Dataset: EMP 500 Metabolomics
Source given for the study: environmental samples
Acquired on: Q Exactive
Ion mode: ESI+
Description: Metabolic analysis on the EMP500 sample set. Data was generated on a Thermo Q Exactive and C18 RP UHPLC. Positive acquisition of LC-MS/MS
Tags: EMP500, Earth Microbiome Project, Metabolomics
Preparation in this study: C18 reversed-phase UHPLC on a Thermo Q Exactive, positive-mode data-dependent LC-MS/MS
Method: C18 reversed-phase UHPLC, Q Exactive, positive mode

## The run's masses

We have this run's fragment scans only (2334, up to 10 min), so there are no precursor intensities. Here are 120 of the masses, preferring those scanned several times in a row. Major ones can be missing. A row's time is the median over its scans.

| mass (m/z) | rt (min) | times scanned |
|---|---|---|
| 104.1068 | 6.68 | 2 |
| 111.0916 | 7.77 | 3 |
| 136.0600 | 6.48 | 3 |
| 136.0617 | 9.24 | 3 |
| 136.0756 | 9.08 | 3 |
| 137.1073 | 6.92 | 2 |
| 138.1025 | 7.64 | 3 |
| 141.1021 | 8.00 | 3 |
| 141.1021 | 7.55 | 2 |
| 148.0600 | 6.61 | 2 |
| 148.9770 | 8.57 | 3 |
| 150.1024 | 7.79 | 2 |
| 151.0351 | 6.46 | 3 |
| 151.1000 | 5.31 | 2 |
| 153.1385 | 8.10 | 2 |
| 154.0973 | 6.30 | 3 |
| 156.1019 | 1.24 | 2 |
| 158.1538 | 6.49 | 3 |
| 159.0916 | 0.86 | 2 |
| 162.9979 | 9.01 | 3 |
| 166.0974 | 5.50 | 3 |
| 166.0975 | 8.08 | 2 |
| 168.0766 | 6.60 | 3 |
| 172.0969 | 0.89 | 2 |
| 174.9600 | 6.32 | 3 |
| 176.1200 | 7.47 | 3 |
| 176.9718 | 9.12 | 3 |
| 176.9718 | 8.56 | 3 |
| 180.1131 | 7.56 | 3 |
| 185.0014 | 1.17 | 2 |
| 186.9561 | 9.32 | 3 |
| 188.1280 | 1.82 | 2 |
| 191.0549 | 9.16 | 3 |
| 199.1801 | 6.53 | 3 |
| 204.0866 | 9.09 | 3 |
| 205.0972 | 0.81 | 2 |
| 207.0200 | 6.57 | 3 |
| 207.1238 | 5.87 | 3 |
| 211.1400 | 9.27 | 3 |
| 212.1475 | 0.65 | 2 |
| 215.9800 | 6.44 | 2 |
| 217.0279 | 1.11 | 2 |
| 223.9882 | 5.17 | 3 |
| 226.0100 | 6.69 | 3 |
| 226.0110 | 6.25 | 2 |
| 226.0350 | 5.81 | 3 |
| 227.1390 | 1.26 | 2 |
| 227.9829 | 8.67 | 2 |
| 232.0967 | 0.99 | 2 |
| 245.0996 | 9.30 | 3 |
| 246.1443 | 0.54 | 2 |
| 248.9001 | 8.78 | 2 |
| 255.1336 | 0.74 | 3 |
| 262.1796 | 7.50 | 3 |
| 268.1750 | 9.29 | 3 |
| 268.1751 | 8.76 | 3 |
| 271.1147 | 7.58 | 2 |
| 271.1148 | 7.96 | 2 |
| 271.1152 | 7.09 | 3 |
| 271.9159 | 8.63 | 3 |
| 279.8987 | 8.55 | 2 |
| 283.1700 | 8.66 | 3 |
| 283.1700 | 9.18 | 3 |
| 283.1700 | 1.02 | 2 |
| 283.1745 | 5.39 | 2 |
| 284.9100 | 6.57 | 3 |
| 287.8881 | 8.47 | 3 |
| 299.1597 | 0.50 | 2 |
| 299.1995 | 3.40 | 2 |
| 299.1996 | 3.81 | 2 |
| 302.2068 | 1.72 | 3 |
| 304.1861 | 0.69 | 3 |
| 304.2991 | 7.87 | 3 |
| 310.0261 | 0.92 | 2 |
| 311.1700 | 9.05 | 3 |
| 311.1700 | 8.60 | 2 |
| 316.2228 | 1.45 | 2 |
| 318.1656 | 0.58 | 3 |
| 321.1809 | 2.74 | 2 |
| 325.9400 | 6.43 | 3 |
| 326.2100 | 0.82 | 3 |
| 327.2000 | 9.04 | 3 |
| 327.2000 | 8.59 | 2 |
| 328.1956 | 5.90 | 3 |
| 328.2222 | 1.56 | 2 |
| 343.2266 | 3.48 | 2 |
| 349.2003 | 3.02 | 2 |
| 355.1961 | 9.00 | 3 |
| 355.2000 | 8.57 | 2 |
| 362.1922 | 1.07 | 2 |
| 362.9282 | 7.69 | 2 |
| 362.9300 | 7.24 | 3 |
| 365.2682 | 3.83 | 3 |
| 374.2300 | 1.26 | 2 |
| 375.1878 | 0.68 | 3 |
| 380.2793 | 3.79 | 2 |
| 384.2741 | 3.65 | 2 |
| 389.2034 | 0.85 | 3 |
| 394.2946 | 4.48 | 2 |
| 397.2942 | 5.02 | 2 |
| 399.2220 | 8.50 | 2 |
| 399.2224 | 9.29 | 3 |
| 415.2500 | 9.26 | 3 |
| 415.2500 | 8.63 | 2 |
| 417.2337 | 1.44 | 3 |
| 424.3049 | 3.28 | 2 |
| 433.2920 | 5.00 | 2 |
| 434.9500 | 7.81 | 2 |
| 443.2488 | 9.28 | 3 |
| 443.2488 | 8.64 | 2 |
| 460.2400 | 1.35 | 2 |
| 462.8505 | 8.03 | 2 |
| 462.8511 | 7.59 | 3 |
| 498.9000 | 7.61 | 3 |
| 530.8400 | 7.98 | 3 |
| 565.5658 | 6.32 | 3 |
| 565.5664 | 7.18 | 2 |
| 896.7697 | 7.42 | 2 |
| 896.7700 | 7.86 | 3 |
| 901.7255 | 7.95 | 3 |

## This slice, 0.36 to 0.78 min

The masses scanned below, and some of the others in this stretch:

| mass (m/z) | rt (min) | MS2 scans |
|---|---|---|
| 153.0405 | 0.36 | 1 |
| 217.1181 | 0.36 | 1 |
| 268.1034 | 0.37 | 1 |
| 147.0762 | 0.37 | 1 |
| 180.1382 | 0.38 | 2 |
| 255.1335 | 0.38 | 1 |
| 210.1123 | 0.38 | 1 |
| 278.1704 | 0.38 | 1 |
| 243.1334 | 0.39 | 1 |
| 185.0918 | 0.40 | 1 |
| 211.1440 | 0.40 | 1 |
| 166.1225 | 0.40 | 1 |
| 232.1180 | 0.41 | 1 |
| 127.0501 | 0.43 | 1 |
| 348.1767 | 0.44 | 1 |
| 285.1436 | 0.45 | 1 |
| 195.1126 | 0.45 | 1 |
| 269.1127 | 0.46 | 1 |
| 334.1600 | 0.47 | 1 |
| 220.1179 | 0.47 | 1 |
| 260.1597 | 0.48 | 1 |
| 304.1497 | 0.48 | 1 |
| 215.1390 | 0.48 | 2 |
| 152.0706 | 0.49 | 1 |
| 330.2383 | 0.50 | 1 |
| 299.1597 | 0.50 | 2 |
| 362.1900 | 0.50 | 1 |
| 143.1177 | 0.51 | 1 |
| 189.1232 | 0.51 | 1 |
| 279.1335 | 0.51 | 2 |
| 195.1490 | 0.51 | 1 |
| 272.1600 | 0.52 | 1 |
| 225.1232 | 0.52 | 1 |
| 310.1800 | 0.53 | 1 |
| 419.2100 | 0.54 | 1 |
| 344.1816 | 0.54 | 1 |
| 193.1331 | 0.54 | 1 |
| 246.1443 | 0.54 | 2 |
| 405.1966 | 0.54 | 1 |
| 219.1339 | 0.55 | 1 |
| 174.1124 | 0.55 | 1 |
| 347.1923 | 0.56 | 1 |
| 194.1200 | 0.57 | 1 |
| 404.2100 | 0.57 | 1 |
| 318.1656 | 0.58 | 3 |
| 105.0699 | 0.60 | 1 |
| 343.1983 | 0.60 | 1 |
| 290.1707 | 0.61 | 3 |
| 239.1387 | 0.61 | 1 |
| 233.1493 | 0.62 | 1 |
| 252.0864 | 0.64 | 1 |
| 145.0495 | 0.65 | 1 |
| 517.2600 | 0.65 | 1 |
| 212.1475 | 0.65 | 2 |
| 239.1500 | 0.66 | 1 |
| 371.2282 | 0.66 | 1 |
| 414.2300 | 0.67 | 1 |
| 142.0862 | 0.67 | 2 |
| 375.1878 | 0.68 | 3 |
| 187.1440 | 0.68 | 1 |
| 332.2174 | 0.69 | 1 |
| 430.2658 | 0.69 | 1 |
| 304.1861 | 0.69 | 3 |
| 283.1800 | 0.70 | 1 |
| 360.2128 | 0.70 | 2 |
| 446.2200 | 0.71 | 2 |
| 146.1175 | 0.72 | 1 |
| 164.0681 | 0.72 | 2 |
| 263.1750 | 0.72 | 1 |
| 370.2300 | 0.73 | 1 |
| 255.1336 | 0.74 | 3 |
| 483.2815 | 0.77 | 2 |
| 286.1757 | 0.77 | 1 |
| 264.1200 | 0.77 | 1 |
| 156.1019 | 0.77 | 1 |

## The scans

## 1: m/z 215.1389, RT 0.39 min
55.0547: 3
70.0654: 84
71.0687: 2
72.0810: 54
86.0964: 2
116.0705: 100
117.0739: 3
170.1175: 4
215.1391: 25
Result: Level 2: Valylproline | C10H18N2O3 | [M+H]+ | O=C(O)C1CCCN1C(=O)C(N)C(C)C.
Fragment ions: m/z 55.0547 C4H7+ | m/z 70.0654 C4H8N+ pyrrolinium (proline/pyrrolidine immonium) | m/z 72.0810 C4H10N+ valine immonium | m/z 86.0964 C5H12N+ | m/z 116.0705 C5H10NO2+ from *N1CCCC1C(=O)O | m/z 215.1391 precursor

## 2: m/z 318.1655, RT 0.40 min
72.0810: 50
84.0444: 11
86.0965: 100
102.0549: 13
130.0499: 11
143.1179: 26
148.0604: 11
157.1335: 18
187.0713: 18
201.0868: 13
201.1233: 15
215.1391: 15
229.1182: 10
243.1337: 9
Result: Ion C13H24N3O6+, likely [M+H]+ of C13H23N3O6; structure open.
Candidates for C13H23N3O6 [M+H]+, with the chance of each: Val-Ala-Glu, CC(NC(=O)C(N)C(C)C)C(=O)NC(CCC(=O)O)C(=O)O: 22% | something else: 78%
Fragment ions: m/z 72.0810 C4H10N+ | m/z 84.0444 C4H6NO+ | m/z 86.0965 C5H12N+ | m/z 102.0549 C4H8NO2+ | m/z 130.0499 C5H8NO3+ | m/z 143.1179 C7H15N2O+ | m/z 148.0604 C5H10NO4+ | m/z 157.1335 C8H17N2O+ | m/z 187.0713 C7H11N2O4+ | m/z 201.0868 C8H13N2O4+ | m/z 201.1233 C9H17N2O3+ | m/z 215.1391 C10H19N2O3+ | m/z 229.1182 C10H17N2O4+ loss of C3H7NO2 | m/z 243.1337 C11H19N2O4+ loss of C2H5NO2

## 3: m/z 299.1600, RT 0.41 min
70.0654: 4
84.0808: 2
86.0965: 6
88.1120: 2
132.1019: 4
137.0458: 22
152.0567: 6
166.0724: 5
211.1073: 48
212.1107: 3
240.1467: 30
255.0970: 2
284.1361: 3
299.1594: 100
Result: Ion C14H23N2O5+, likely [M+H]+ of C14H22N2O5; structure open.
Fragment ions: m/z 70.0654 C4H8N+ | m/z 84.0808 C5H10N+ | m/z 86.0965 C5H12N+ | m/z 88.1120 C5H14N+ | m/z 132.1019 C6H14NO2+ | m/z 211.1073 C10H15N2O3+ loss of C4H8O2 | m/z 240.1467 C12H20N2O3+• | m/z 255.0970 C11H15N2O5+ loss of C3H8 | m/z 299.1594 precursor

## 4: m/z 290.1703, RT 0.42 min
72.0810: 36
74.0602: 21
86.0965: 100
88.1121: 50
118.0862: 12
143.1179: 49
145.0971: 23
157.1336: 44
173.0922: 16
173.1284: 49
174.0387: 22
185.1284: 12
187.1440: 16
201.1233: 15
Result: Ion C12H24N3O5+, likely [M+H]+ of C12H23N3O5; structure open.
Candidates for C12H23N3O5 [M+H]+, with the chance of each: Gly-Ile-Thr, CCC(C)C(NC(=O)CN)C(=O)NC(C(=O)O)C(C)O: 23% | Gly-Leu-Thr, CC(C)CC(NC(=O)CN)C(=O)NC(C(=O)O)C(C)O: 5% | something else: 72%
Fragment ions: m/z 72.0810 C4H10N+ | m/z 74.0602 C3H8NO+ | m/z 86.0965 C5H12N+ | m/z 88.1121 C5H14N+ | m/z 118.0862 C5H12NO2+ | m/z 143.1179 C7H15N2O+ | m/z 145.0971 C6H13N2O2+ | m/z 157.1336 C8H17N2O+ | m/z 173.0922 C7H13N2O3+ | m/z 173.1284 C8H17N2O2+ | m/z 185.1284 C9H17N2O2+ | m/z 187.1440 C9H19N2O2+ | m/z 201.1233 C9H17N2O3+ loss of C3H7NO2

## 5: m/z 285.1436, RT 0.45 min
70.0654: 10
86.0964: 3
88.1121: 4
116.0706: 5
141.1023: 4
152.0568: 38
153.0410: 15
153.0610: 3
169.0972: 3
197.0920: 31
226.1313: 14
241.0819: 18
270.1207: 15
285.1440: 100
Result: Likely Palythene, CC=CNC1=C(OC)C(=NCC(=O)O)CC(O)(CO)C1 (C13H20N2O5, [M+H]+).
Candidates for C13H20N2O5 [M+H]+, with the chance of each: Palythene, CC=CNC1=C(OC)C(=NCC(=O)O)CC(O)(CO)C1: 78% | something else: 22%
Fragment ions: m/z 70.0654 C4H8N+ | m/z 86.0964 C5H12N+ | m/z 88.1121 C5H14N+ | m/z 116.0706 C5H10NO2+ | m/z 141.1023 C7H13N2O+ | m/z 169.0972 C8H13N2O2+ | m/z 197.0920 C9H13N2O3+ loss of C4H8O2 | m/z 226.1313 C11H18N2O3+• | m/z 241.0819 C10H13N2O5+ loss of C3H8 | m/z 270.1207 C12H18N2O5+• | m/z 285.1440 precursor

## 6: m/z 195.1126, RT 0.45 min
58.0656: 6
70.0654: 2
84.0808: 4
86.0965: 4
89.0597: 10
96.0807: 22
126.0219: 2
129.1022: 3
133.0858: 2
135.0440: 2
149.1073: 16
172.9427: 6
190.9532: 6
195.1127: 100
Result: The ion is C10H15N2O2+.
Fragment ions: m/z 58.0656 C3H8N+ | m/z 70.0654 C4H8N+ | m/z 84.0808 C5H10N+ | m/z 86.0965 C5H12N+ | m/z 96.0807 C6H10N+ loss of C4H5NO2 | m/z 129.1022 C6H13N2O+ loss of C4H2O | m/z 135.0440 C8H7O2+ loss of C2H8N2 | m/z 149.1073 C9H13N2+ loss of CH2O2 | m/z 195.1127 precursor

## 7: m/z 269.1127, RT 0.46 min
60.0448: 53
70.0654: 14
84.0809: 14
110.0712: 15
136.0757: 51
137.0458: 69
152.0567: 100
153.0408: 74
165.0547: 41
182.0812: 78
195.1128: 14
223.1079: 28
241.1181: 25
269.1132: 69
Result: [M+H]+ of C12H16N2O5; a weak lead is Ser-Tyr, NC(CO)C(=O)NC(Cc1ccc(O)cc1)C(=O)O or something close to it.
Fragment ions: m/z 60.0448 C2H6NO+ | m/z 70.0654 C4H8N+ | m/z 84.0809 C5H10N+ | m/z 136.0757 C8H10NO+ | m/z 165.0547 C9H9O3+ | m/z 182.0812 C9H12NO3+ loss of C3H5NO2 | m/z 195.1128 C10H15N2O2+ loss of C2H2O3 | m/z 223.1079 C11H15N2O3+ loss of CH2O2 | m/z 241.1181 C11H17N2O4+ loss of CO | m/z 269.1132 precursor

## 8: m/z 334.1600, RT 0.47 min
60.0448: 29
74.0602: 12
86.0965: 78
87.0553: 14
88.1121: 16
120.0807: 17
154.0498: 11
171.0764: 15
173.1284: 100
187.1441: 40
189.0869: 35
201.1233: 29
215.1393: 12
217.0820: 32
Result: Ion C13H24N3O7+, likely [M+H]+ of C13H23N3O7; structure open.
Candidates for C13H23N3O7 [M+H]+, with the chance of each: Ser-Leu-Asp, CC(C)CC(NC(=O)C(N)CO)C(=O)NC(CC(=O)O)C(=O)O: 11% | Ser-Ile-Asp, CCC(C)C(NC(=O)C(N)CO)C(=O)NC(CC(=O)O)C(=O)O: 3% | something else: 86%
Fragment ions: m/z 60.0448 C2H6NO+ | m/z 74.0602 C3H8NO+ | m/z 86.0965 C5H12N+ | m/z 87.0553 C3H7N2O+ | m/z 88.1121 C5H14N+ | m/z 120.0807 C8H10N+ | m/z 154.0498 C7H8NO3+ | m/z 171.0764 C7H11N2O3+ | m/z 173.1284 C8H17N2O2+ | m/z 187.1441 C9H19N2O2+ | m/z 189.0869 C7H13N2O4+ | m/z 201.1233 C9H17N2O3+ | m/z 215.1393 C10H19N2O3+ | m/z 217.0820 C8H13N2O5+

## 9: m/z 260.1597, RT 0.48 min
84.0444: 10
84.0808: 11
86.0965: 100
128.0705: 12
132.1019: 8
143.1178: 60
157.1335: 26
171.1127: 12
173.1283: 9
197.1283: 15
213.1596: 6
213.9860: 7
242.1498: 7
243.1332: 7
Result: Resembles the [M+H]+ spectrum of Gly-Ile (CCC(C)C(NC(=O)CN)C(=O)O, m/z 189.1234); the precursor differs by +C3H5NO. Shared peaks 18, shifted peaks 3. Formula C11H21N3O4, [M+H]+. The scaffold is a hypothesis.
Fragment ions: m/z 84.0444 C4H6NO+ | m/z 84.0808 C5H10N+ | m/z 86.0965 C5H12N+ | m/z 128.0705 C6H10NO2+ | m/z 132.1019 C6H14NO2+ | m/z 143.1178 C7H15N2O+ | m/z 157.1335 C8H17N2O+ | m/z 171.1127 C8H15N2O2+ loss of C3H7NO2 | m/z 197.1283 C10H17N2O2+ loss of CH5NO2 | m/z 242.1498 C11H20N3O3+ loss of H2O | m/z 243.1332 C11H19N2O4+ loss of NH3

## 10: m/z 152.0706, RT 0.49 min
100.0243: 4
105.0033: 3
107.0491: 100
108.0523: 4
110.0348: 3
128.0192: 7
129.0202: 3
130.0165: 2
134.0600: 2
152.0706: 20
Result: The ion is C8H10NO2+. This scan alone may not settle the call.
Fragment ions: m/z 107.0491 C7H7O+ loss of CH3NO | m/z 152.0706 precursor

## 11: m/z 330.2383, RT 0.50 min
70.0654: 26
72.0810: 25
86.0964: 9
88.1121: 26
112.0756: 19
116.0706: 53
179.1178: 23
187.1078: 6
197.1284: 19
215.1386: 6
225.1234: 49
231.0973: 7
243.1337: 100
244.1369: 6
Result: Tentative composition C16H32N3O4+.
Fragment ions: m/z 70.0654 C4H8N+ | m/z 72.0810 C4H10N+ | m/z 86.0964 C5H12N+ | m/z 88.1121 C5H14N+ | m/z 112.0756 C6H10NO+ | m/z 116.0706 C5H10NO2+ | m/z 179.1178 C10H15N2O+ | m/z 187.1078 C8H15N2O3+ | m/z 197.1284 C10H17N2O2+ | m/z 215.1386 C10H19N2O3+ | m/z 243.1337 C11H19N2O4+ loss of C5H13N

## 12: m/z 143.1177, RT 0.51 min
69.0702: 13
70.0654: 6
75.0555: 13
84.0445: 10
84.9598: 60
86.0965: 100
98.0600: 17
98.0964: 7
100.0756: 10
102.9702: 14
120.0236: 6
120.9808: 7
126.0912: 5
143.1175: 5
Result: Tentative composition C7H15N2O+.
Fragment ions: m/z 69.0702 C5H9+ loss of C2H6N2O | m/z 70.0654 C4H8N+ loss of C3H7NO | m/z 75.0555 C2H7N2O+ loss of C5H8 | m/z 84.0445 C4H6NO+ loss of C3H9N | m/z 86.0965 C5H12N+ loss of C2H3NO | m/z 98.0600 C5H8NO+ loss of C2H7N | m/z 98.0964 C6H12N+ loss of CH3NO | m/z 100.0756 C5H10NO+ loss of C2H5N | m/z 126.0912 C7H12NO+ loss of NH3 | m/z 143.1175 precursor

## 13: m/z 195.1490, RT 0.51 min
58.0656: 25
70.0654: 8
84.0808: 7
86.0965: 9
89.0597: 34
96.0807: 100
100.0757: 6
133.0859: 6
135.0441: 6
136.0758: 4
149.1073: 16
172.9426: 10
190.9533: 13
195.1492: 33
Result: The ion is C11H19N2O+.
Fragment ions: m/z 58.0656 C3H8N+ | m/z 70.0654 C4H8N+ | m/z 84.0808 C5H10N+ | m/z 86.0965 C5H12N+ | m/z 96.0807 C6H10N+ loss of C5H9NO | m/z 100.0757 C5H10NO+ loss of C6H9N | m/z 136.0758 C8H10NO+ loss of C3H9N | m/z 149.1073 C9H13N2+ loss of C2H6O | m/z 195.1492 precursor

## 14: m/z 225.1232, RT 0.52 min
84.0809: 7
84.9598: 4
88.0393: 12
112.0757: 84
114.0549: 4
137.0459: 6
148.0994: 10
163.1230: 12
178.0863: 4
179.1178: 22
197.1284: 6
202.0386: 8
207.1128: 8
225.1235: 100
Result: The ion is C11H17N2O3+.
Fragment ions: m/z 84.0809 C5H10N+ | m/z 88.0393 C3H6NO2+ | m/z 112.0757 C6H10NO+ | m/z 114.0549 C5H8NO2+ | m/z 148.0994 C9H12N2+• | m/z 163.1230 C10H15N2+ loss of CH2O3 | m/z 178.0863 C10H12NO2+ loss of CH5NO | m/z 179.1178 C10H15N2O+ loss of CH2O2 | m/z 197.1284 C10H17N2O2+ loss of CO | m/z 207.1128 C11H15N2O2+ loss of H2O | m/z 225.1235 precursor

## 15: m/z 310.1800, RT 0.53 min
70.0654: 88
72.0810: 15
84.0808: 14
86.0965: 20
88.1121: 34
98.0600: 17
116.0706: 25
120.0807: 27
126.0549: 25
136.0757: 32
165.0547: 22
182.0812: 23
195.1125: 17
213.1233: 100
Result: Fragments with one fitting formula: 136.0757 C8H10NO+, 120.0807 C8H10N+, 116.0706 C5H10NO2+, 88.1121 C5H14N+, 86.0965 C5H12N+, 84.0808 C5H10N+, 72.0810 C4H10N+, 70.0654 C4H8N+. Possible markers: 136.0757 (tyrosine immonium), 120.0807 (phenylalanine immonium), 86.0965 (leucine or isoleucine immonium). No confident formula. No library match.

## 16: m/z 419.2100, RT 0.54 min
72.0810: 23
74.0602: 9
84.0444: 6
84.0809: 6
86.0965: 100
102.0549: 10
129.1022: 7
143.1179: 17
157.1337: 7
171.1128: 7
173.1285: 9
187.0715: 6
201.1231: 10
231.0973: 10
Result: Ion C17H31N4O8+, likely [M+H]+ of C17H30N4O8; structure open.
Fragment ions: m/z 72.0810 C4H10N+ | m/z 74.0602 C3H8NO+ | m/z 84.0444 C4H6NO+ | m/z 84.0809 C5H10N+ | m/z 86.0965 C5H12N+ | m/z 102.0549 C4H8NO2+ | m/z 129.1022 C6H13N2O+ | m/z 143.1179 C7H15N2O+ | m/z 157.1337 C8H17N2O+ | m/z 171.1128 C8H15N2O2+ | m/z 173.1285 C8H17N2O2+ | m/z 187.0715 C7H11N2O4+ | m/z 201.1231 C9H17N2O3+ | m/z 231.0973 C9H15N2O5+

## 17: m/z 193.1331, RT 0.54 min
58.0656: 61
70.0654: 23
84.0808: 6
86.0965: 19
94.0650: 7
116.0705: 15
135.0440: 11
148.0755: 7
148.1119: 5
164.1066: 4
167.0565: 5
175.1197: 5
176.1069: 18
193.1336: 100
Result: The ion is C11H17N2O+.
Fragment ions: m/z 58.0656 C3H8N+ | m/z 70.0654 C4H8N+ | m/z 84.0808 C5H10N+ | m/z 86.0965 C5H12N+ | m/z 94.0650 C6H8N+ loss of C5H9NO | m/z 148.0755 C9H10NO+ loss of C2H7N | m/z 148.1119 C10H14N+ loss of CH3NO | m/z 164.1066 C10H14NO+ loss of CH3N | m/z 176.1069 C11H14NO+ loss of NH3 | m/z 193.1336 precursor

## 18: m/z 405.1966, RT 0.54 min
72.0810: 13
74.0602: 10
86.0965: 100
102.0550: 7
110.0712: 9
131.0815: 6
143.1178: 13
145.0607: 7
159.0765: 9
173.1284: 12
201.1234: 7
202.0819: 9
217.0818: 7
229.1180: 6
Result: Ion C16H29N4O8+, likely [M+H]+ of C16H28N4O8; structure open.
Fragment ions: m/z 72.0810 C4H10N+ | m/z 74.0602 C3H8NO+ | m/z 86.0965 C5H12N+ | m/z 102.0550 C4H8NO2+ | m/z 110.0712 C5H8N3+ | m/z 131.0815 C5H11N2O2+ | m/z 143.1178 C7H15N2O+ | m/z 145.0607 C5H9N2O3+ | m/z 159.0765 C6H11N2O3+ | m/z 173.1284 C8H17N2O2+ | m/z 201.1234 C9H17N2O3+ | m/z 202.0819 C7H12N3O4+ | m/z 217.0818 C8H13N2O5+ | m/z 229.1180 C10H17N2O4+

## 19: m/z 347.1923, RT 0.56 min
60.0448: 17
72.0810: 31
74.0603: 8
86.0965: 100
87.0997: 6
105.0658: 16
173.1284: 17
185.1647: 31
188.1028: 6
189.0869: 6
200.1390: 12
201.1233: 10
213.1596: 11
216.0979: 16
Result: [M+H]+ of C14H26N4O6; a weak lead is Ser-Gln-Ile, CCC(C)C(NC(=O)C(CCC(N)=O)NC(=O)C(N)CO)C(=O)O or something close to it.
Candidates for C14H26N4O6 [M+H]+, with the chance of each: Ser-Gln-Ile, CCC(C)C(NC(=O)C(CCC(N)=O)NC(=O)C(N)CO)C(=O)O: 12% | Gln-Ser-Ile, CCC(C)C(NC(=O)C(CO)NC(=O)C(N)CCC(N)=O)C(=O)O: 5% | Ser-Gln-Leu, CC(C)CC(NC(=O)C(CCC(N)=O)NC(=O)C(N)CO)C(=O)O: 4% | Gln-Ser-Leu, CC(C)CC(NC(=O)C(CO)NC(=O)C(N)CCC(N)=O)C(=O)O: 3% | something else: 76%
Fragment ions: m/z 60.0448 C2H6NO+ | m/z 72.0810 C4H10N+ | m/z 74.0603 C3H8NO+ | m/z 86.0965 C5H12N+ | m/z 105.0658 C3H9N2O2+ | m/z 173.1284 C8H17N2O2+ | m/z 185.1647 C10H21N2O+ | m/z 188.1028 C7H14N3O3+ | m/z 189.0869 C7H13N2O4+ | m/z 200.1390 C9H18N3O2+ | m/z 201.1233 C9H17N2O3+ | m/z 213.1596 C11H21N2O2+ | m/z 216.0979 C8H14N3O4+

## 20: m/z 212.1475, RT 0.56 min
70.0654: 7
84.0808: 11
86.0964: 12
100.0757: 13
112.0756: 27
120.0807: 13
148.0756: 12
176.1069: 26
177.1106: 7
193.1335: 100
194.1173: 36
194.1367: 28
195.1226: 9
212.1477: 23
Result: Ion C11H19N2O2+, likely [M+H]+ of C11H18N2O2; structure open. The selected precursor is its M+1 isotope peak.

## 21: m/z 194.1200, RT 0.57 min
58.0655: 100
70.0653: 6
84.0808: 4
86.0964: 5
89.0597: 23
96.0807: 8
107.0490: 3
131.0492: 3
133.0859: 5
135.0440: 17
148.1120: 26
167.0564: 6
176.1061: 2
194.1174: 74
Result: Candidate ion formulas, none certain: C8H20NO2S+, score 0.66. The first would be C8H19NO2S as [M+H]+. If C8H20NO2S+: peaks explained: 96.0807 C6H10N+, 86.0964 C5H12N+, 84.0808 C5H10N+, 70.0653 C4H8N+, 58.0655 C3H8N+. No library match.

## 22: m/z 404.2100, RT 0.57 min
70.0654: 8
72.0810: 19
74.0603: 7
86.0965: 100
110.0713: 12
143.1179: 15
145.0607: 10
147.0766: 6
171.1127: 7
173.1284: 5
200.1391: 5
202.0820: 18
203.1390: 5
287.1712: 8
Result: Fragments with one fitting formula: 147.0766 C5H11N2O3+, 145.0607 C5H9N2O3+, 143.1179 C7H15N2O+, 86.0965 C5H12N+, 74.0603 C3H8NO+, 72.0810 C4H10N+, 70.0654 C4H8N+. Possible markers: 86.0965 (leucine or isoleucine immonium). No confident formula. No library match.

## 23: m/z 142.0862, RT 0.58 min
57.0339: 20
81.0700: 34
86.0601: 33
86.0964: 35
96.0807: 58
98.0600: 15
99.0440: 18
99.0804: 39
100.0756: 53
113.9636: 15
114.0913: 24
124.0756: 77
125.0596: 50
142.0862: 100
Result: The ion is C7H12NO2+.
Fragment ions: m/z 57.0339 C3H5O+ loss of C4H7NO | m/z 81.0700 C6H9+ loss of CH3NO2 | m/z 86.0601 C4H8NO+ loss of C3H4O | m/z 86.0964 C5H12N+ loss of C2O2 | m/z 96.0807 C6H10N+ loss of CH2O2 | m/z 98.0600 C5H8NO+ loss of C2H4O | m/z 99.0440 C5H7O2+ loss of C2H5N | m/z 99.0804 C6H11O+ loss of HNCO | m/z 100.0756 C5H10NO+ loss of C2H2O | m/z 114.0913 C6H12NO+ loss of CO | m/z 124.0756 C7H10NO+ loss of H2O | m/z 125.0596 C7H9O2+ loss of NH3 | m/z 142.0862 precursor

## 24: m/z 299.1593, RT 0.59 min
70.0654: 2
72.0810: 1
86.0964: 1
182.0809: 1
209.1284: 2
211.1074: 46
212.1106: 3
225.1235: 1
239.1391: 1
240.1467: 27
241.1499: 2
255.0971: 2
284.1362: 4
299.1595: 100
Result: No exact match. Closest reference: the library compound, CCC=NC1=C(OC)C(=NCC(=O)O)CC(O)(CO)C1 ([M+H]+ 285.1445), shifted by +14.0157 (+CH2). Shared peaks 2, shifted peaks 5. Likely C14H22N2O5, observed as [M+H]+. The formula is firmer than the structure.
Fragment ions: m/z 209.1284 C11H17N2O2+ loss of C3H6O3 | m/z 211.1074 C10H15N2O3+ loss of C4H8O2 | m/z 225.1235 C11H17N2O3+ loss of C3H6O2 | m/z 239.1391 C12H19N2O3+ loss of C2H4O2 | m/z 240.1467 C12H20N2O3+• | m/z 255.0971 C11H15N2O5+ loss of C3H8 | m/z 299.1595 precursor

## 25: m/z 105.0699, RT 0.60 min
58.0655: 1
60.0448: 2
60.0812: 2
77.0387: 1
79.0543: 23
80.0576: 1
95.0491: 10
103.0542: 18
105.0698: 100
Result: The ion is C8H9+.

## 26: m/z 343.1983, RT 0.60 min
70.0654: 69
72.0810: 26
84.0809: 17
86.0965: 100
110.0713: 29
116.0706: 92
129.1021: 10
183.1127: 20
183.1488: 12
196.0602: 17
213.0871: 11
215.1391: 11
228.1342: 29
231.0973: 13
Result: [M+H]+ of C15H26N4O5; a weak lead is Leu-Asn-Pro, CC(C)CC(N)C(=O)NC(CC(N)=O)C(=O)N1CCCC1C(=O)O or something close to it.
Candidates for C15H26N4O5 [M+H]+, with the chance of each: Leu-Asn-Pro, CC(C)CC(N)C(=O)NC(CC(N)=O)C(=O)N1CCCC1C(=O)O: 12% | Ile-Asn-Pro, CCC(C)C(N)C(=O)NC(CC(N)=O)C(=O)N1CCCC1C(=O)O: 6% | something else: 82%
Fragment ions: m/z 70.0654 C4H8N+ | m/z 72.0810 C4H10N+ | m/z 84.0809 C5H10N+ | m/z 86.0965 C5H12N+ | m/z 110.0713 C5H8N3+ | m/z 116.0706 C5H10NO2+ | m/z 129.1021 C6H13N2O+ | m/z 183.1127 C9H15N2O2+ | m/z 183.1488 C10H19N2O+ | m/z 196.0602 C9H10NO4+ | m/z 213.0871 C9H13N2O4+ | m/z 215.1391 C10H19N2O3+ | m/z 228.1342 C10H18N3O3+ | m/z 231.0973 C9H15N2O5+

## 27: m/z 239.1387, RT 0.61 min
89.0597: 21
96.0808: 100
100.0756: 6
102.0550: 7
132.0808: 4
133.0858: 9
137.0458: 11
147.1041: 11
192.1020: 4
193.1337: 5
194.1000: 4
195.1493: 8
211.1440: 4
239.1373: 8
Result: The ion is C12H19N2O3+.
Fragment ions: m/z 96.0808 C6H10N+ | m/z 100.0756 C5H10NO+ | m/z 102.0550 C4H8NO2+ | m/z 147.1041 C10H13N+• | m/z 193.1337 C11H17N2O+ loss of CH2O2 | m/z 195.1493 C11H19N2O+ loss of CO2 | m/z 239.1373 precursor

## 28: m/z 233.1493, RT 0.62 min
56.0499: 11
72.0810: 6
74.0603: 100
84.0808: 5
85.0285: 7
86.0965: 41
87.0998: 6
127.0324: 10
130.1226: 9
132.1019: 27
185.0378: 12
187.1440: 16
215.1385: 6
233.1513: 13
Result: Ion C10H21N2O4+, likely [M+H]+ of C10H20N2O4; structure open.
Fragment ions: m/z 56.0499 C3H6N+ | m/z 72.0810 C4H10N+ | m/z 74.0603 C3H8NO+ | m/z 84.0808 C5H10N+ | m/z 85.0285 C4H5O2+ | m/z 86.0965 C5H12N+ | m/z 130.1226 C7H16NO+ | m/z 132.1019 C6H14NO2+ | m/z 187.1440 C9H19N2O2+ loss of CH2O2 | m/z 215.1385 C10H19N2O3+ loss of H2O | m/z 233.1513 precursor

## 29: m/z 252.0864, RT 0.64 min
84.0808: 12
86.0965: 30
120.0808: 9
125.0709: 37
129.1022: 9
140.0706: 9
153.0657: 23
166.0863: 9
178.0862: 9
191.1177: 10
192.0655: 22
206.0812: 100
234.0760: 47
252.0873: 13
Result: Ion C12H14NO5+, likely [M+H]+ of C12H13NO5; structure open.
Fragment ions: m/z 84.0808 C5H10N+ | m/z 120.0808 C8H10N+ | m/z 140.0706 C7H10NO2+ | m/z 166.0863 C9H12NO2+ loss of C3H2O3 | m/z 178.0862 C10H12NO2+ loss of C2H2O3 | m/z 192.0655 C10H10NO3+ loss of C2H4O2 | m/z 206.0812 C11H12NO3+ loss of CH2O2 | m/z 234.0760 C12H12NO4+ loss of H2O | m/z 252.0873 precursor

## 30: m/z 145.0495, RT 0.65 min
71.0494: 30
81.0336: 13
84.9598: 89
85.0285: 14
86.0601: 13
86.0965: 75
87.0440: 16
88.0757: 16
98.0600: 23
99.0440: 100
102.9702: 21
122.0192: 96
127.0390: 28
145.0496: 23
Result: Losses from the precursor: H2O to 127.0390, CH2O2 to 99.0440, C2H4O2 to 85.0285, C2H2O3 to 71.0494. Fragments with one fitting formula: 127.0390 C6H7O3+, 87.0440 C4H7O2+, 85.0285 C4H5O2+, 81.0336 C5H5O+, 71.0494 C4H7O+. No confident formula. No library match.

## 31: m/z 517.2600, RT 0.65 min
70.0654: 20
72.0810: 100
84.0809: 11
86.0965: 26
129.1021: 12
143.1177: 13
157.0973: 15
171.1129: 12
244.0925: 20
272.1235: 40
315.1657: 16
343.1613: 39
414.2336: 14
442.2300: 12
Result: Losses from the precursor: C2H5NO2 to 442.2300. Fragments with one fitting formula: 157.0973 C7H13N2O2+, 86.0965 C5H12N+, 84.0809 C5H10N+, 72.0810 C4H10N+, 70.0654 C4H8N+. Possible markers: 86.0965 (leucine or isoleucine immonium), 70.0654 (proline immonium). No confident formula. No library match.

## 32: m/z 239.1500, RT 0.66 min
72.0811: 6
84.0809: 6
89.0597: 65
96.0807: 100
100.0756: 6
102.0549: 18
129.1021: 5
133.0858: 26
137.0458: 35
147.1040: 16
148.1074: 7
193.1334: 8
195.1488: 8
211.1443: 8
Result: Tentative composition C10H23O6+. This scan alone may not settle the call.

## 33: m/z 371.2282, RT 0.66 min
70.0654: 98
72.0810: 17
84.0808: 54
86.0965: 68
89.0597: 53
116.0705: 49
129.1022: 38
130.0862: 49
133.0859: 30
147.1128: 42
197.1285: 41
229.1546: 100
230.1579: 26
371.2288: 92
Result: Tentative composition C17H31N4O5+.
Fragment ions: m/z 70.0654 C4H8N+ | m/z 72.0810 C4H10N+ | m/z 84.0808 C5H10N+ | m/z 86.0965 C5H12N+ | m/z 116.0705 C5H10NO2+ | m/z 129.1022 C6H13N2O+ | m/z 130.0862 C6H12NO2+ | m/z 147.1128 C6H15N2O2+ | m/z 197.1285 C10H17N2O2+ | m/z 229.1546 C11H21N2O3+ | m/z 371.2288 precursor

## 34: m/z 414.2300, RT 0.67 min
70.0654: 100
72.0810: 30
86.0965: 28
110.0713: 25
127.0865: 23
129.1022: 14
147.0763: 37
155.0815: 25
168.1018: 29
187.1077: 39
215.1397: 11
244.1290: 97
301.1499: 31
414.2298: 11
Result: Fragments with one fitting formula: 155.0815 C7H11N2O2+, 147.0763 C5H11N2O3+, 86.0965 C5H12N+, 72.0810 C4H10N+, 70.0654 C4H8N+. Possible markers: 86.0965 (leucine or isoleucine immonium), 70.0654 (proline immonium). No confident formula. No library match.

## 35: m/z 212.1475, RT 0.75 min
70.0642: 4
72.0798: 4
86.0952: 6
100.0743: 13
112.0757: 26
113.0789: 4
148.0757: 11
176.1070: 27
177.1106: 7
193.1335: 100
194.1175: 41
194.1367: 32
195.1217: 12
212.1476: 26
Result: Ion C11H19N2O2+, likely [M+H]+ of C11H18N2O2; structure open. The selected precursor is its M+1 isotope peak.

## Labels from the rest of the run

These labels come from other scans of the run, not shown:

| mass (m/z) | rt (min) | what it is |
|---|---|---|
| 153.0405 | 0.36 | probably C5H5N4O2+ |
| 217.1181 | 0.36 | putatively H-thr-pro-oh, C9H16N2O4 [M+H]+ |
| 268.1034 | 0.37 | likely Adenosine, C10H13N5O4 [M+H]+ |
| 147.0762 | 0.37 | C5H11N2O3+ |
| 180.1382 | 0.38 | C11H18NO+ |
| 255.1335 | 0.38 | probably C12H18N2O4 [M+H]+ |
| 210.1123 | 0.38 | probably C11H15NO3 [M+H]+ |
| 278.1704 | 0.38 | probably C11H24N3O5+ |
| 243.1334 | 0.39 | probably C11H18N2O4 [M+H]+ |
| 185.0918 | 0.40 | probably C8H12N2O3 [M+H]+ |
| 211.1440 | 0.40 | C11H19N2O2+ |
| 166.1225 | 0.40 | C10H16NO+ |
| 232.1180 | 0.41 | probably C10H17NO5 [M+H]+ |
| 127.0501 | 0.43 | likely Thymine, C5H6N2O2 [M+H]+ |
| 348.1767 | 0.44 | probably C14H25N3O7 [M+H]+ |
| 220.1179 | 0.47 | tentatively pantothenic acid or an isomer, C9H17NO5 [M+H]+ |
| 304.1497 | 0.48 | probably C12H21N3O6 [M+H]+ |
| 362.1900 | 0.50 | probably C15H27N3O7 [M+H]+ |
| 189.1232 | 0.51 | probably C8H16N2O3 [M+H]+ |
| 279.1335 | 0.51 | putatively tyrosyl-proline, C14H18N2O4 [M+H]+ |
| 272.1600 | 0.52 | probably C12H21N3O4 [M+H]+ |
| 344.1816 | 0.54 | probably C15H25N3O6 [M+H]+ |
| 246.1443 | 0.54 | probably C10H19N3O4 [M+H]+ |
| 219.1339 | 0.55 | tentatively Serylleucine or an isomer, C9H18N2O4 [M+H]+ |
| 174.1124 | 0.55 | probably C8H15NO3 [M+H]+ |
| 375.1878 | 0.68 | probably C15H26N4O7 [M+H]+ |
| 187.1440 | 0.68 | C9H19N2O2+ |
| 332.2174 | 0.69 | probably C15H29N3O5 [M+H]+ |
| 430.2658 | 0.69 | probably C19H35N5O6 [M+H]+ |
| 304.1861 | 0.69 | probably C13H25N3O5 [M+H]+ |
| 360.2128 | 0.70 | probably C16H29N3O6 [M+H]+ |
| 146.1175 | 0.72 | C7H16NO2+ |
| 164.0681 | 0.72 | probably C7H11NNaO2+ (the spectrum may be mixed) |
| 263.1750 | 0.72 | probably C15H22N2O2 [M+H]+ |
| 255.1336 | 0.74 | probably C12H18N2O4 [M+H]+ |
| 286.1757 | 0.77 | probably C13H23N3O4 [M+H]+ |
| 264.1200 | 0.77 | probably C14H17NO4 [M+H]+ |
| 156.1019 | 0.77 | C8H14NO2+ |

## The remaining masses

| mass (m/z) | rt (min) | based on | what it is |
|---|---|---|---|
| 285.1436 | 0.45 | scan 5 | likely Palythene, C13H20N2O5 [M+H]+ |
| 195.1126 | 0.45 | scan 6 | C10H15N2O2+ |
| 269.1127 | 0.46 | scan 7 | tentatively Ser-Tyr or an isomer, C12H16N2O5 [M+H]+ |
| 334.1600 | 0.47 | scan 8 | probably C13H23N3O7 [M+H]+ |
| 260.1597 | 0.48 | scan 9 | probably C11H21N3O4 [M+H]+ |
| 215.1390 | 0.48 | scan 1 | putatively Valylproline, C10H18N2O3 [M+H]+ |
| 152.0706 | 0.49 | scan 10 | probably C8H10NO2+ |
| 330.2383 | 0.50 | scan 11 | tentatively C16H32N3O4+ |
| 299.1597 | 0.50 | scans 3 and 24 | probably C14H22N2O5 [M+H]+ |
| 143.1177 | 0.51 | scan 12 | tentatively C7H15N2O+ |
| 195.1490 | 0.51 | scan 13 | C11H19N2O+ |
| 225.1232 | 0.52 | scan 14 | C11H17N2O3+ |
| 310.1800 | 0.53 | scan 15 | unlabelled |
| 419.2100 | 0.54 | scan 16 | probably C17H30N4O8 [M+H]+ |
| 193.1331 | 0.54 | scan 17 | C11H17N2O+ |
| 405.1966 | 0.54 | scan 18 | probably C16H28N4O8 [M+H]+ |
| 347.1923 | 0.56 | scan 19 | tentatively Ser-Gln-Ile or an isomer, C14H26N4O6 [M+H]+ |
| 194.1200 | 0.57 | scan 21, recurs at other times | unlabelled (perhaps background, or a peak's tail) |
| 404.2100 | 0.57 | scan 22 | unlabelled |
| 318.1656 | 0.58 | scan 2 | probably C13H23N3O6 [M+H]+ |
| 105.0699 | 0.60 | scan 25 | probably C8H9+ |
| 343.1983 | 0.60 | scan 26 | tentatively Leu-Asn-Pro or an isomer, C15H26N4O5 [M+H]+ |
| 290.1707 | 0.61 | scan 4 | probably C12H23N3O5 [M+H]+ |
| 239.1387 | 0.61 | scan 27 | C12H19N2O3+ |
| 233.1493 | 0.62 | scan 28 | probably C10H20N2O4 [M+H]+ |
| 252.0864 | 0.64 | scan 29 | probably C12H13NO5 [M+H]+ |
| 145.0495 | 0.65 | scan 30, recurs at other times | unlabelled (perhaps background, or a peak's tail) |
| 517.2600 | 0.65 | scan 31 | unlabelled |
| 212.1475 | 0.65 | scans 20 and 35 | perhaps an isotope peak of C11H19N2O2+ |
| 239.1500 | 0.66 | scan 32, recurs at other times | tentatively C10H23O6+ (perhaps background, or a peak's tail) |
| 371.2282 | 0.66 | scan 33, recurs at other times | tentatively C17H31N4O5+ (perhaps background, or a peak's tail) |
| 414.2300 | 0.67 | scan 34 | unlabelled |
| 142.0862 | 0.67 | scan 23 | C7H12NO2+ |
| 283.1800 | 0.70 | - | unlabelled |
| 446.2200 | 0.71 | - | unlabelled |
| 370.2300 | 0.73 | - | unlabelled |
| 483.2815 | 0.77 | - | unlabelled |